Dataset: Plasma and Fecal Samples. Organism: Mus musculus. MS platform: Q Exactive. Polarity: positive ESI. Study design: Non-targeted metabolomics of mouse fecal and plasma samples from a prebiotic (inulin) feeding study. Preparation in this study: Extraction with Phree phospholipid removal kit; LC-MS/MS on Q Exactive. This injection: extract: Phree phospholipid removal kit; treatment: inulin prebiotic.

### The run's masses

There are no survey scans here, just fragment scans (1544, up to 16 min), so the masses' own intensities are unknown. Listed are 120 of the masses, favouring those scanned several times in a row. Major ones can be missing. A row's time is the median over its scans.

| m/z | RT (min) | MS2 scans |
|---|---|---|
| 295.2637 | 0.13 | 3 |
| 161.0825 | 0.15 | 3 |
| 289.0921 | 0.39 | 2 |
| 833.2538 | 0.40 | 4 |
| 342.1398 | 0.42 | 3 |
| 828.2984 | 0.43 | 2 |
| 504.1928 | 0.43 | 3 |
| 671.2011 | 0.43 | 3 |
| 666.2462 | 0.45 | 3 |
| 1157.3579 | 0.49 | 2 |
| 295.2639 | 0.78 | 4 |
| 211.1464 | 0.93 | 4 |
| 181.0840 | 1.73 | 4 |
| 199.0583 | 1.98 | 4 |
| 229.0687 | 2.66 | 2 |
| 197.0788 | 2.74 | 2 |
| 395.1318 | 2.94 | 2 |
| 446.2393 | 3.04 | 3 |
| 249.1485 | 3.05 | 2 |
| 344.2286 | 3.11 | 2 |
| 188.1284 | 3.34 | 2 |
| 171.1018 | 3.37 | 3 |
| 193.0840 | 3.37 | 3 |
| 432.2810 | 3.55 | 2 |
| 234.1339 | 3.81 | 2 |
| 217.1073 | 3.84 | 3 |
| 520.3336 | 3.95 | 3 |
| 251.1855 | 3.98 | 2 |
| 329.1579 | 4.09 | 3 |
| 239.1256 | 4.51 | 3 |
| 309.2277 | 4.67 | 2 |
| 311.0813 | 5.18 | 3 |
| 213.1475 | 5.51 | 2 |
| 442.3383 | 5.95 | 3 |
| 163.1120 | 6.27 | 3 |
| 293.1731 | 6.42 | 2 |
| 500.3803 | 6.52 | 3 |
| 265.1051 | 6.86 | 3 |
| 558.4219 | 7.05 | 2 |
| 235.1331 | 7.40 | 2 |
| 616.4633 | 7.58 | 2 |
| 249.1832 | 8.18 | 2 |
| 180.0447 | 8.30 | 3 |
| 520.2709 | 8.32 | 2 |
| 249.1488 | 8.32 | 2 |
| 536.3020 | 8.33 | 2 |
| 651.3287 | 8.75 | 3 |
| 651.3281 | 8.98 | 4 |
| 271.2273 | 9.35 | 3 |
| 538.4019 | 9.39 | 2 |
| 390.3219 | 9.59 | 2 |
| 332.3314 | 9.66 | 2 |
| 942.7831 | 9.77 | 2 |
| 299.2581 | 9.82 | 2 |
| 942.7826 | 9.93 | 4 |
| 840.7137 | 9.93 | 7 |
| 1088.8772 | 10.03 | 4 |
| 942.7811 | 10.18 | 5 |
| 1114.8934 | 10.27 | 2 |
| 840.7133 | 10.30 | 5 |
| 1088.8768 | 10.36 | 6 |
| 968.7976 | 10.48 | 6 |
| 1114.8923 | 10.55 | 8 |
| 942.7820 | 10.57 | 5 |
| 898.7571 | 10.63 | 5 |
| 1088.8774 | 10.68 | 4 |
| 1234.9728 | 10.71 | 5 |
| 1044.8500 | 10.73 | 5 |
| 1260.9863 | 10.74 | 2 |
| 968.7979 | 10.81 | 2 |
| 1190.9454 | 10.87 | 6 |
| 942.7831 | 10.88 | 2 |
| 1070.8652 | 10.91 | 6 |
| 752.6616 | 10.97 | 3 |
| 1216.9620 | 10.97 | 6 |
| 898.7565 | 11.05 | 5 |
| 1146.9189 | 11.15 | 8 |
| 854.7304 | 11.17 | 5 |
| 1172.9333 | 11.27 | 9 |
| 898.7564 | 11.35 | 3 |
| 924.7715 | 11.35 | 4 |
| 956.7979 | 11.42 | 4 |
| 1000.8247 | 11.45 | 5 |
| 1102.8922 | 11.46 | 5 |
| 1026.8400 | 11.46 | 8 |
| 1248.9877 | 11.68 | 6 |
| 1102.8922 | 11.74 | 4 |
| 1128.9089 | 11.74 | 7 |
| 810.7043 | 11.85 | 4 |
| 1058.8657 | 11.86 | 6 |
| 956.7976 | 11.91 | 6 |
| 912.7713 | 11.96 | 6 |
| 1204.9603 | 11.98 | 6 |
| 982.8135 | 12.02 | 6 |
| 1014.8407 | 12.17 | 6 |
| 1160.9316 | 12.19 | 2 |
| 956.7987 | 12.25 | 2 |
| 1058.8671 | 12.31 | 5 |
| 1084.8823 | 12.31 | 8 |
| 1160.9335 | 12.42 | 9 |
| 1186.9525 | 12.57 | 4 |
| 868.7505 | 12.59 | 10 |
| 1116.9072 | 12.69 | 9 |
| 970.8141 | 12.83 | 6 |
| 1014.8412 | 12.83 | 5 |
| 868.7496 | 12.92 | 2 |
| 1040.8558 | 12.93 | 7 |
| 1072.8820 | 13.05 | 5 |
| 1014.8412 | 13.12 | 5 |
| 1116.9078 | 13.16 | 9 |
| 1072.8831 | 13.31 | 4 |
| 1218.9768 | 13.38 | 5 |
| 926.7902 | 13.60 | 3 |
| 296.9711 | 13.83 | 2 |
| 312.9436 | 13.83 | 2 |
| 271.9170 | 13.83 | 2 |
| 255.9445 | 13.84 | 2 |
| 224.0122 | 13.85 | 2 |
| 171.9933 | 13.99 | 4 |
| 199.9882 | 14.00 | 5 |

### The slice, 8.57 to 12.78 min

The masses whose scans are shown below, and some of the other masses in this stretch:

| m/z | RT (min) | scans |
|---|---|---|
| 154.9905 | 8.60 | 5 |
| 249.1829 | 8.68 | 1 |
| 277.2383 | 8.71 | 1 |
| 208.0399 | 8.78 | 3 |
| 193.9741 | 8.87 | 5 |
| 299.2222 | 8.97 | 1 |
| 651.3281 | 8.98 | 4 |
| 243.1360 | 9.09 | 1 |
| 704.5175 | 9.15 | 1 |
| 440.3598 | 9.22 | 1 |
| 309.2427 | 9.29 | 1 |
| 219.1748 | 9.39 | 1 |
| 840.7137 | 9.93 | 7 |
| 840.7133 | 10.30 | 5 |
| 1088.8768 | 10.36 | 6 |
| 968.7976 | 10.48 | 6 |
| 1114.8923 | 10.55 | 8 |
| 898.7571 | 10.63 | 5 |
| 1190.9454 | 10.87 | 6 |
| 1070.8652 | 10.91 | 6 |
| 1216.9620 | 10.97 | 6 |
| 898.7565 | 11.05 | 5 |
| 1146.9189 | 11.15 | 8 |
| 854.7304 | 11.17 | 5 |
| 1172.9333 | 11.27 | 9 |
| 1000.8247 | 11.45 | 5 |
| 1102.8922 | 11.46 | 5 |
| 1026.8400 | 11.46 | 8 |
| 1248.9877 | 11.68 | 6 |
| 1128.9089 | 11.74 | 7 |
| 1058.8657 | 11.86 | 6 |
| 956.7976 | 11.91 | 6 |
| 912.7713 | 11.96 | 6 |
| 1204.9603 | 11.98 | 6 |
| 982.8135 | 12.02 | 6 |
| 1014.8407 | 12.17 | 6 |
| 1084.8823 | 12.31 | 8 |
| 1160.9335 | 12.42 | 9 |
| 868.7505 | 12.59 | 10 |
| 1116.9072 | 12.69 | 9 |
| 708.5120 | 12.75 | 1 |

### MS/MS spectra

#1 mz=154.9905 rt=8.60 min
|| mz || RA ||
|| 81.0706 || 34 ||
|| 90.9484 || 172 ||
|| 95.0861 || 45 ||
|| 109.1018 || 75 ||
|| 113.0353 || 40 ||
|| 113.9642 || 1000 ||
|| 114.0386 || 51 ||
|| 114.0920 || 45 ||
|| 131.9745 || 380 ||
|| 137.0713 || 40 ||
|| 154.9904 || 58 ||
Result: Reads as iron adduct ion (FeC4H7N2O+).

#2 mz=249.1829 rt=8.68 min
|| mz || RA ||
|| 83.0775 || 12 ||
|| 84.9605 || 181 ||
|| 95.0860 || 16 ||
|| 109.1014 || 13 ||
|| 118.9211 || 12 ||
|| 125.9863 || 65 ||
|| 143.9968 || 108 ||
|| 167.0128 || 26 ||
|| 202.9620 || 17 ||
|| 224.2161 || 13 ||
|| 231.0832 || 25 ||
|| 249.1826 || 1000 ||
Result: By mass alone: 109.1014 C8H13+, 95.0860 C7H11+.

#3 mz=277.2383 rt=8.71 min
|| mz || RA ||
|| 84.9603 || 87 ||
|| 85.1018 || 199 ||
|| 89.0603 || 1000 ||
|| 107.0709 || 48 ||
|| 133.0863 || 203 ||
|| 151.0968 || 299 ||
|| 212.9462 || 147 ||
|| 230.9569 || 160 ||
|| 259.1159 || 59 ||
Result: [M+H]+ of C15H32O4, probably 2-[2-(2-nonoxyethoxy)ethoxy]ethanol, CCCCCCCCCOCCOCCOCCO. Class: Organooxygen compounds.
Peak assignments: 151.0968 C6H15O4+ (piece *OCCOCCOCCO) | 107.0709 C4H11O3+ (piece *OCCOCCO) | 85.1018 C6H13+ (piece *CCCCCC)
Structure candidates for C15H32O4 [M+H]+, most likely first: 2-[2-(2-nonoxyethoxy)ethoxy]ethanol, CCCCCCCCCOCCOCCOCCO: 0.72 | 2-[2-[2-(2-methyloctoxy)ethoxy]ethoxy]ethanol, CCCCCCC(C)COCCOCCOCCO: 0.03 | something else: 0.25

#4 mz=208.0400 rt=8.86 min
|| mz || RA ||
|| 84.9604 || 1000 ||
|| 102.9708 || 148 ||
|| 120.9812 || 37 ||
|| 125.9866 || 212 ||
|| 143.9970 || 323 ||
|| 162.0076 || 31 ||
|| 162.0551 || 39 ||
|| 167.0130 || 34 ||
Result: Reads as calcium adduct ion (CaC7H10N3O2+).

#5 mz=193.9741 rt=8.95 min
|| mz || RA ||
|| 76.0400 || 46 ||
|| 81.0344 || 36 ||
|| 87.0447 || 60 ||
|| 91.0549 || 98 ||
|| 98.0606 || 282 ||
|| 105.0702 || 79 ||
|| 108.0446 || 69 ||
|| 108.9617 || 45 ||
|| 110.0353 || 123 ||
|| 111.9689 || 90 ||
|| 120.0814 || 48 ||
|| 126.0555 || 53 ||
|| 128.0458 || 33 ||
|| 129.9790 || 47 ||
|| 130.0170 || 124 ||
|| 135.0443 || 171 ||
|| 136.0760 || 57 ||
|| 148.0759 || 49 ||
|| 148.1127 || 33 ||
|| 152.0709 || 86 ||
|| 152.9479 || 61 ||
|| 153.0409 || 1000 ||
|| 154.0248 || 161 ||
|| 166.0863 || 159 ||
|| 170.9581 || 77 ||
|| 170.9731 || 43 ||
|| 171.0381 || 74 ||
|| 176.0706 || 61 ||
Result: No confident match or formula.

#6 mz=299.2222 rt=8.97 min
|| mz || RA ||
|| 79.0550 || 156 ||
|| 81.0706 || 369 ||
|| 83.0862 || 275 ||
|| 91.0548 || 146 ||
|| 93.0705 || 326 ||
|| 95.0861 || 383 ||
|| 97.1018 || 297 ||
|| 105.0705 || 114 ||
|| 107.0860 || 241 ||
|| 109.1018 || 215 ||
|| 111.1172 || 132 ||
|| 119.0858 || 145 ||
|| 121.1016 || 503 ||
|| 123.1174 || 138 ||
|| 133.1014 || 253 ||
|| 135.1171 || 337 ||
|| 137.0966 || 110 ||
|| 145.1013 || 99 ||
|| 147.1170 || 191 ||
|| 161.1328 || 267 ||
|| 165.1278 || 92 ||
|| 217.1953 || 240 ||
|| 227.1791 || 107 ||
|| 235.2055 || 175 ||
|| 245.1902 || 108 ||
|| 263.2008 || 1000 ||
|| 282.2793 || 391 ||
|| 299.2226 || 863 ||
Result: The ion is C17H31O4+.
Peak assignments: 299.2226 C17H31O4+ precursor | 263.2008 C17H27O2+ (loss of 2 H2O) | 245.1902 C17H25O+ (loss of 3 H2O) | 235.2055 C16H27O+ (loss of CH2O2 + H2O) | 227.1791 C17H23+ | 217.1953 C16H25+ | 165.1278 C11H17O+ | 161.1328 C12H17+ | 147.1170 C11H15+ | 145.1013 C11H13+ | 137.0966 C9H13O+ | 135.1171 C10H15+ | 133.1014 C10H13+ | 123.1174 C9H15+ | 121.1016 C9H13+ | 119.0858 C9H11+ | 111.1172 C8H15+ | 109.1018 C8H13+ | 107.0860 C8H11+ | 105.0705 C8H9+ | 97.1018 C7H13+ | 95.0861 C7H11+ | 93.0705 C7H9+ | 91.0548 C7H7+ | 83.0862 C6H11+ | 81.0706 C6H9+ | 79.0550 C6H7+

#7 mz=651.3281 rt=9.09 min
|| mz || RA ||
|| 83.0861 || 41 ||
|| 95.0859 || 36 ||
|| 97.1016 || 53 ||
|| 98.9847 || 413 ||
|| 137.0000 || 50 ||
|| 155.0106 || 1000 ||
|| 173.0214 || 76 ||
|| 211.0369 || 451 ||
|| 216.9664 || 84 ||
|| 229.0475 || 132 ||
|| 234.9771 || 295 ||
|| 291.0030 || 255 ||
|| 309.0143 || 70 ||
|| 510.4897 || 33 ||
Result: By mass alone: 97.1016 C7H13+. Candidate ion formulas, none certain: C27H57O13P2+, score 0.10; C32H53NaO10P+, score 0.09.

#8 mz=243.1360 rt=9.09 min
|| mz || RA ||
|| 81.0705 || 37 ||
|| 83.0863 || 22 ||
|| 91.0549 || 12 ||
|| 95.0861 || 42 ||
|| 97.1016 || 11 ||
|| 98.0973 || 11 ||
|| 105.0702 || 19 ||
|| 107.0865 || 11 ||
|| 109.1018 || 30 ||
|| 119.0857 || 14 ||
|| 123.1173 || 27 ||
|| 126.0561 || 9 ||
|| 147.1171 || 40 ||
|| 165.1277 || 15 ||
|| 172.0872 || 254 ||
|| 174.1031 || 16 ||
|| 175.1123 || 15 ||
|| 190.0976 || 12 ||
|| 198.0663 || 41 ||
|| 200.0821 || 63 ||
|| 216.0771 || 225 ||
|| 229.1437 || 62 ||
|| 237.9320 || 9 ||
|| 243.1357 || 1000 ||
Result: Ion C14H20NaO2+, likely [M+Na]+ of C14H20O2; structure open. This ion alone may not settle the call.
Peak assignments: 243.1357 C14H20NaO2+ precursor | 200.0821 C11H13NaO2+• | 175.1123 C12H15O+ (loss of C2H5NaO) | 172.0872 C10H13NaO+• | 165.1277 C11H17O+ (loss of C3H3NaO) | 147.1171 C11H15+ (loss of C3H5NaO2) | 123.1173 C9H15+ | 119.0857 C9H11+ | 109.1018 C8H13+ | 107.0865 C8H11+ | 105.0702 C8H9+ | 97.1016 C7H13+ | 95.0861 C7H11+ | 91.0549 C7H7+ | 83.0863 C6H11+ | 81.0705 C6H9+

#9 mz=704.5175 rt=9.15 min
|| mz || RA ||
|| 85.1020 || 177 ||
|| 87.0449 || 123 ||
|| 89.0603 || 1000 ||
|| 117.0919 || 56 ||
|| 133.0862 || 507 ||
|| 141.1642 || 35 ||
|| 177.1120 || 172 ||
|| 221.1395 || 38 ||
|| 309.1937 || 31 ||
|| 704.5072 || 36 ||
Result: Tentatively CCCCCCCCCCOCCOCCOCCOCCOCCOCCOCCOCCOCCOCCOCCOCCO or a related isomer (C34H70O13, [M+NH4]+). Class: Organooxygen compounds.
Peak assignments: 177.1120 C8H17O4+ | 133.0862 C6H13O3+ | 117.0919 C6H13O2+ | 89.0603 C4H9O2+ | 87.0449 C4H7O2+ | 85.1020 C6H13+

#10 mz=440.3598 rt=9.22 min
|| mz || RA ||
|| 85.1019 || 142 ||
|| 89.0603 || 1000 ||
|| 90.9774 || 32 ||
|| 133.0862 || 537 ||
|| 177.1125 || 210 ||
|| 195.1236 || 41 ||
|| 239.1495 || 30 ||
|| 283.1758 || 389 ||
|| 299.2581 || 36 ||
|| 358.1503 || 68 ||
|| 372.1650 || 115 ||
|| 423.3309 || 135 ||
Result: Ion C22H50NO7+, likely [M+NH4]+ of C22H46O7; structure open. Class: Organooxygen compounds.
Peak assignments: 283.1758 C12H27O7+ | 195.1236 C8H19O5+ | 177.1125 C8H17O4+ | 133.0862 C6H13O3+ | 89.0603 C4H9O2+ | 85.1019 C6H13+
Structure candidates for C22H46O7 [M+NH4]+, most likely first: CCCCCCCCCCOCCOCCOCCOCCOCCOCCO: 0.45 | CC(C)CCCCCCCOCCOCCOCCOCCOCCOCCO: 0.06 | something else: 0.49

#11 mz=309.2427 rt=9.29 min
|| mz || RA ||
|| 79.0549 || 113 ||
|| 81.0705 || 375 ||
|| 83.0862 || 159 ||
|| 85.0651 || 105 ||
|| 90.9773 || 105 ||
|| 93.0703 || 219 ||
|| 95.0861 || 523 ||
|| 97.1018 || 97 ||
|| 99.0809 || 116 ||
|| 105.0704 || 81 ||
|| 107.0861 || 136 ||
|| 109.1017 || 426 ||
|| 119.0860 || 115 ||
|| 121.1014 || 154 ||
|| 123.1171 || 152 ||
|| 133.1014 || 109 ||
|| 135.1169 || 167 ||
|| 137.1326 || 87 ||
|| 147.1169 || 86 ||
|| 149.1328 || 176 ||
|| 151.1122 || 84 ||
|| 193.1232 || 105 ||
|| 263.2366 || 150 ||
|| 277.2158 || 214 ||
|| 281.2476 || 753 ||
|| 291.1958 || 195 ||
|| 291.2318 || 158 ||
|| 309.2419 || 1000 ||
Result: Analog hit: FA 20:3 | [M+H]+ | delta +1.9793 | +O -CH2. (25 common, 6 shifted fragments) That gives C19H32O3 ([M+H]+). The link is tentative.
Peak assignments: 309.2419 C19H33O3+ precursor | 291.2318 C19H31O2+ (loss of H2O) | 193.1232 C12H17O2+ | 151.1122 C10H15O+ | 149.1328 C11H17+ | 147.1169 C11H15+ | 137.1326 C10H17+ | 135.1169 C10H15+ | 133.1014 C10H13+ | 123.1171 C9H15+ | 121.1014 C9H13+ | 119.0860 C9H11+ | 109.1017 C8H13+ | 107.0861 C8H11+ | 105.0704 C8H9+ | 99.0809 C6H11O+ | 97.1018 C7H13+ | 95.0861 C7H11+ | 93.0703 C7H9+ | 85.0651 C5H9O+ | 83.0862 C6H11+ | 81.0705 C6H9+ | 79.0549 C6H7+

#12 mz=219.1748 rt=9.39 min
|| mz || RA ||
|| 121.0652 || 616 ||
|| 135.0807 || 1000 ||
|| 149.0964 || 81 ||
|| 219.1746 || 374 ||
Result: The ion is C15H23O+.
Peak assignments: 219.1746 C15H23O+ precursor | 149.0964 C10H13O+ (loss of C5H10) | 135.0807 C9H11O+ (loss of C6H12) | 121.0652 C8H9O+ (loss of C7H14)

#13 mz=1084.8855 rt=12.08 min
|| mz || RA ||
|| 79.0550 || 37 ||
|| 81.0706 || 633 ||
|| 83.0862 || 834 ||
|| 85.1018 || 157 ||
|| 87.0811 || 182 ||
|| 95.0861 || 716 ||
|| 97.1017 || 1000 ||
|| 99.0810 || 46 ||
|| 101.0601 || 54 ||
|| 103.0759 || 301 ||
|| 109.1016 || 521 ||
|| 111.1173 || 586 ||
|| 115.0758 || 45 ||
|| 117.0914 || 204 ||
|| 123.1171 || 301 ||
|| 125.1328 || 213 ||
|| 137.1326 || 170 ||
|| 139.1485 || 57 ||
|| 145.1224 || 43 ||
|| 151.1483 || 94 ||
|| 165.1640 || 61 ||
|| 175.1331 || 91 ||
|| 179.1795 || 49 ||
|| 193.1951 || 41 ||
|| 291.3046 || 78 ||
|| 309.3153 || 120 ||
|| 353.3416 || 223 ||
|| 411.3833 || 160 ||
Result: By mass alone: 165.1640 C12H21+, 151.1483 C11H19+, 139.1485 C10H19+, 137.1326 C10H17+, 125.1328 C9H17+, 123.1171 C9H15+, 117.0914 C6H13O2+, 111.1173 C8H15+, 109.1016 C8H13+, 103.0759 C5H11O2+, 101.0601 C5H9O2+, 97.1017 C7H13+, 95.0861 C7H11+, 87.0811 C5H11O+, 85.1018 C6H13+, 83.0862 C6H11+, 81.0706 C6H9+.

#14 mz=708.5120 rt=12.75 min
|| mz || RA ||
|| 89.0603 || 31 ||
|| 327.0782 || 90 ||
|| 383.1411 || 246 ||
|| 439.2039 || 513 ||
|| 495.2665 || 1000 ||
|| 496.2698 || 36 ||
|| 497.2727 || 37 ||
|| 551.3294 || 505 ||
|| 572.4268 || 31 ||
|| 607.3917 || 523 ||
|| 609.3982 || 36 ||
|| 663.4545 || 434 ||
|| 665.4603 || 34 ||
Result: Mass differences fit C2H7N to 663.4545. Candidate ion formulas, none certain: C44H71NO4P+, score 0.13.

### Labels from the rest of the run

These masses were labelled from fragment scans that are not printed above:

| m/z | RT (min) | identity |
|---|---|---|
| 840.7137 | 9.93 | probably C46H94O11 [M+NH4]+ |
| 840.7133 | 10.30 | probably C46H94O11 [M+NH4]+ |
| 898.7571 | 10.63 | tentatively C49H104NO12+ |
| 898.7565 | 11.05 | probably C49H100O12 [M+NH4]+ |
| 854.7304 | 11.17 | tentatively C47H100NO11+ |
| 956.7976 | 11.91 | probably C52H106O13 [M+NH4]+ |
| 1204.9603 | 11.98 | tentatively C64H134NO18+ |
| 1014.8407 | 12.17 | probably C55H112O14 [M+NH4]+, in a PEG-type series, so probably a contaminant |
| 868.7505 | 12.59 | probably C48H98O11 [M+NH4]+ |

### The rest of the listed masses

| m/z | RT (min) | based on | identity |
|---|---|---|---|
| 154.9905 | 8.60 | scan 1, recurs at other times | probably an iron adduct ion (perhaps background, or a peak's tail) |
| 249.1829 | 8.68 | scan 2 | not assigned |
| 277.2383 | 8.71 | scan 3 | likely 2-[2-(2-nonoxyethoxy)ethoxy]ethanol, C15H32O4 [M+H]+, usually a lab contaminant |
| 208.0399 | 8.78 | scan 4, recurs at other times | probably a calcium adduct ion (perhaps background, or a peak's tail) |
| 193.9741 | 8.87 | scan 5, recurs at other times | not assigned (perhaps background, or a peak's tail) |
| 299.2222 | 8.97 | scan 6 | C17H31O4+ |
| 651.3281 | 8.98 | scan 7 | not assigned |
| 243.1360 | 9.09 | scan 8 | probably C14H20O2 [M+Na]+ |
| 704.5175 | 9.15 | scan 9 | tentatively CCCCCCCCCCOCCOCCOCCOCCOCCOCCOCCOCCOCCOCCOCCOCCO or an isomer, C34H70O13 [M+NH4]+, usually a lab contaminant |
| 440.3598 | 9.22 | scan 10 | probably C22H46O7 [M+NH4]+, in a PEG-type series, so probably a contaminant |
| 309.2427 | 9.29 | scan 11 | probably C19H32O3 [M+H]+ |
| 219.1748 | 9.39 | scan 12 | C15H23O+ |
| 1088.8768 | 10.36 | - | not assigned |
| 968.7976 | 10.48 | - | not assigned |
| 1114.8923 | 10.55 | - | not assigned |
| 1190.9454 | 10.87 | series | likely a PEG-type polymer or detergent, in a series 44.026 Da apart in neutral mass |
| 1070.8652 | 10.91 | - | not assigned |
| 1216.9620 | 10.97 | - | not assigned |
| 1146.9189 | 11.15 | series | likely a PEG-type polymer or detergent, in a series 44.026 Da apart in neutral mass |
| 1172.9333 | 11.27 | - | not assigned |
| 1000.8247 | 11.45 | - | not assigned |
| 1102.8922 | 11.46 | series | likely a PEG-type polymer or detergent, in a series 44.026 Da apart in neutral mass |
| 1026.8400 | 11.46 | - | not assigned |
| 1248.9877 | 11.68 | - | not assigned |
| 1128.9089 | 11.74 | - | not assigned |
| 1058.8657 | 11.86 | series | likely a PEG-type polymer or detergent, in a series 44.026 Da apart in neutral mass |
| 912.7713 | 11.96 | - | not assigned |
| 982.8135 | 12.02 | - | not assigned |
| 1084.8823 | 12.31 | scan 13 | not assigned |
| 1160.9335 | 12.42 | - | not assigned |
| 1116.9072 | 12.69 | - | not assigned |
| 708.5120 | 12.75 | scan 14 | not assigned |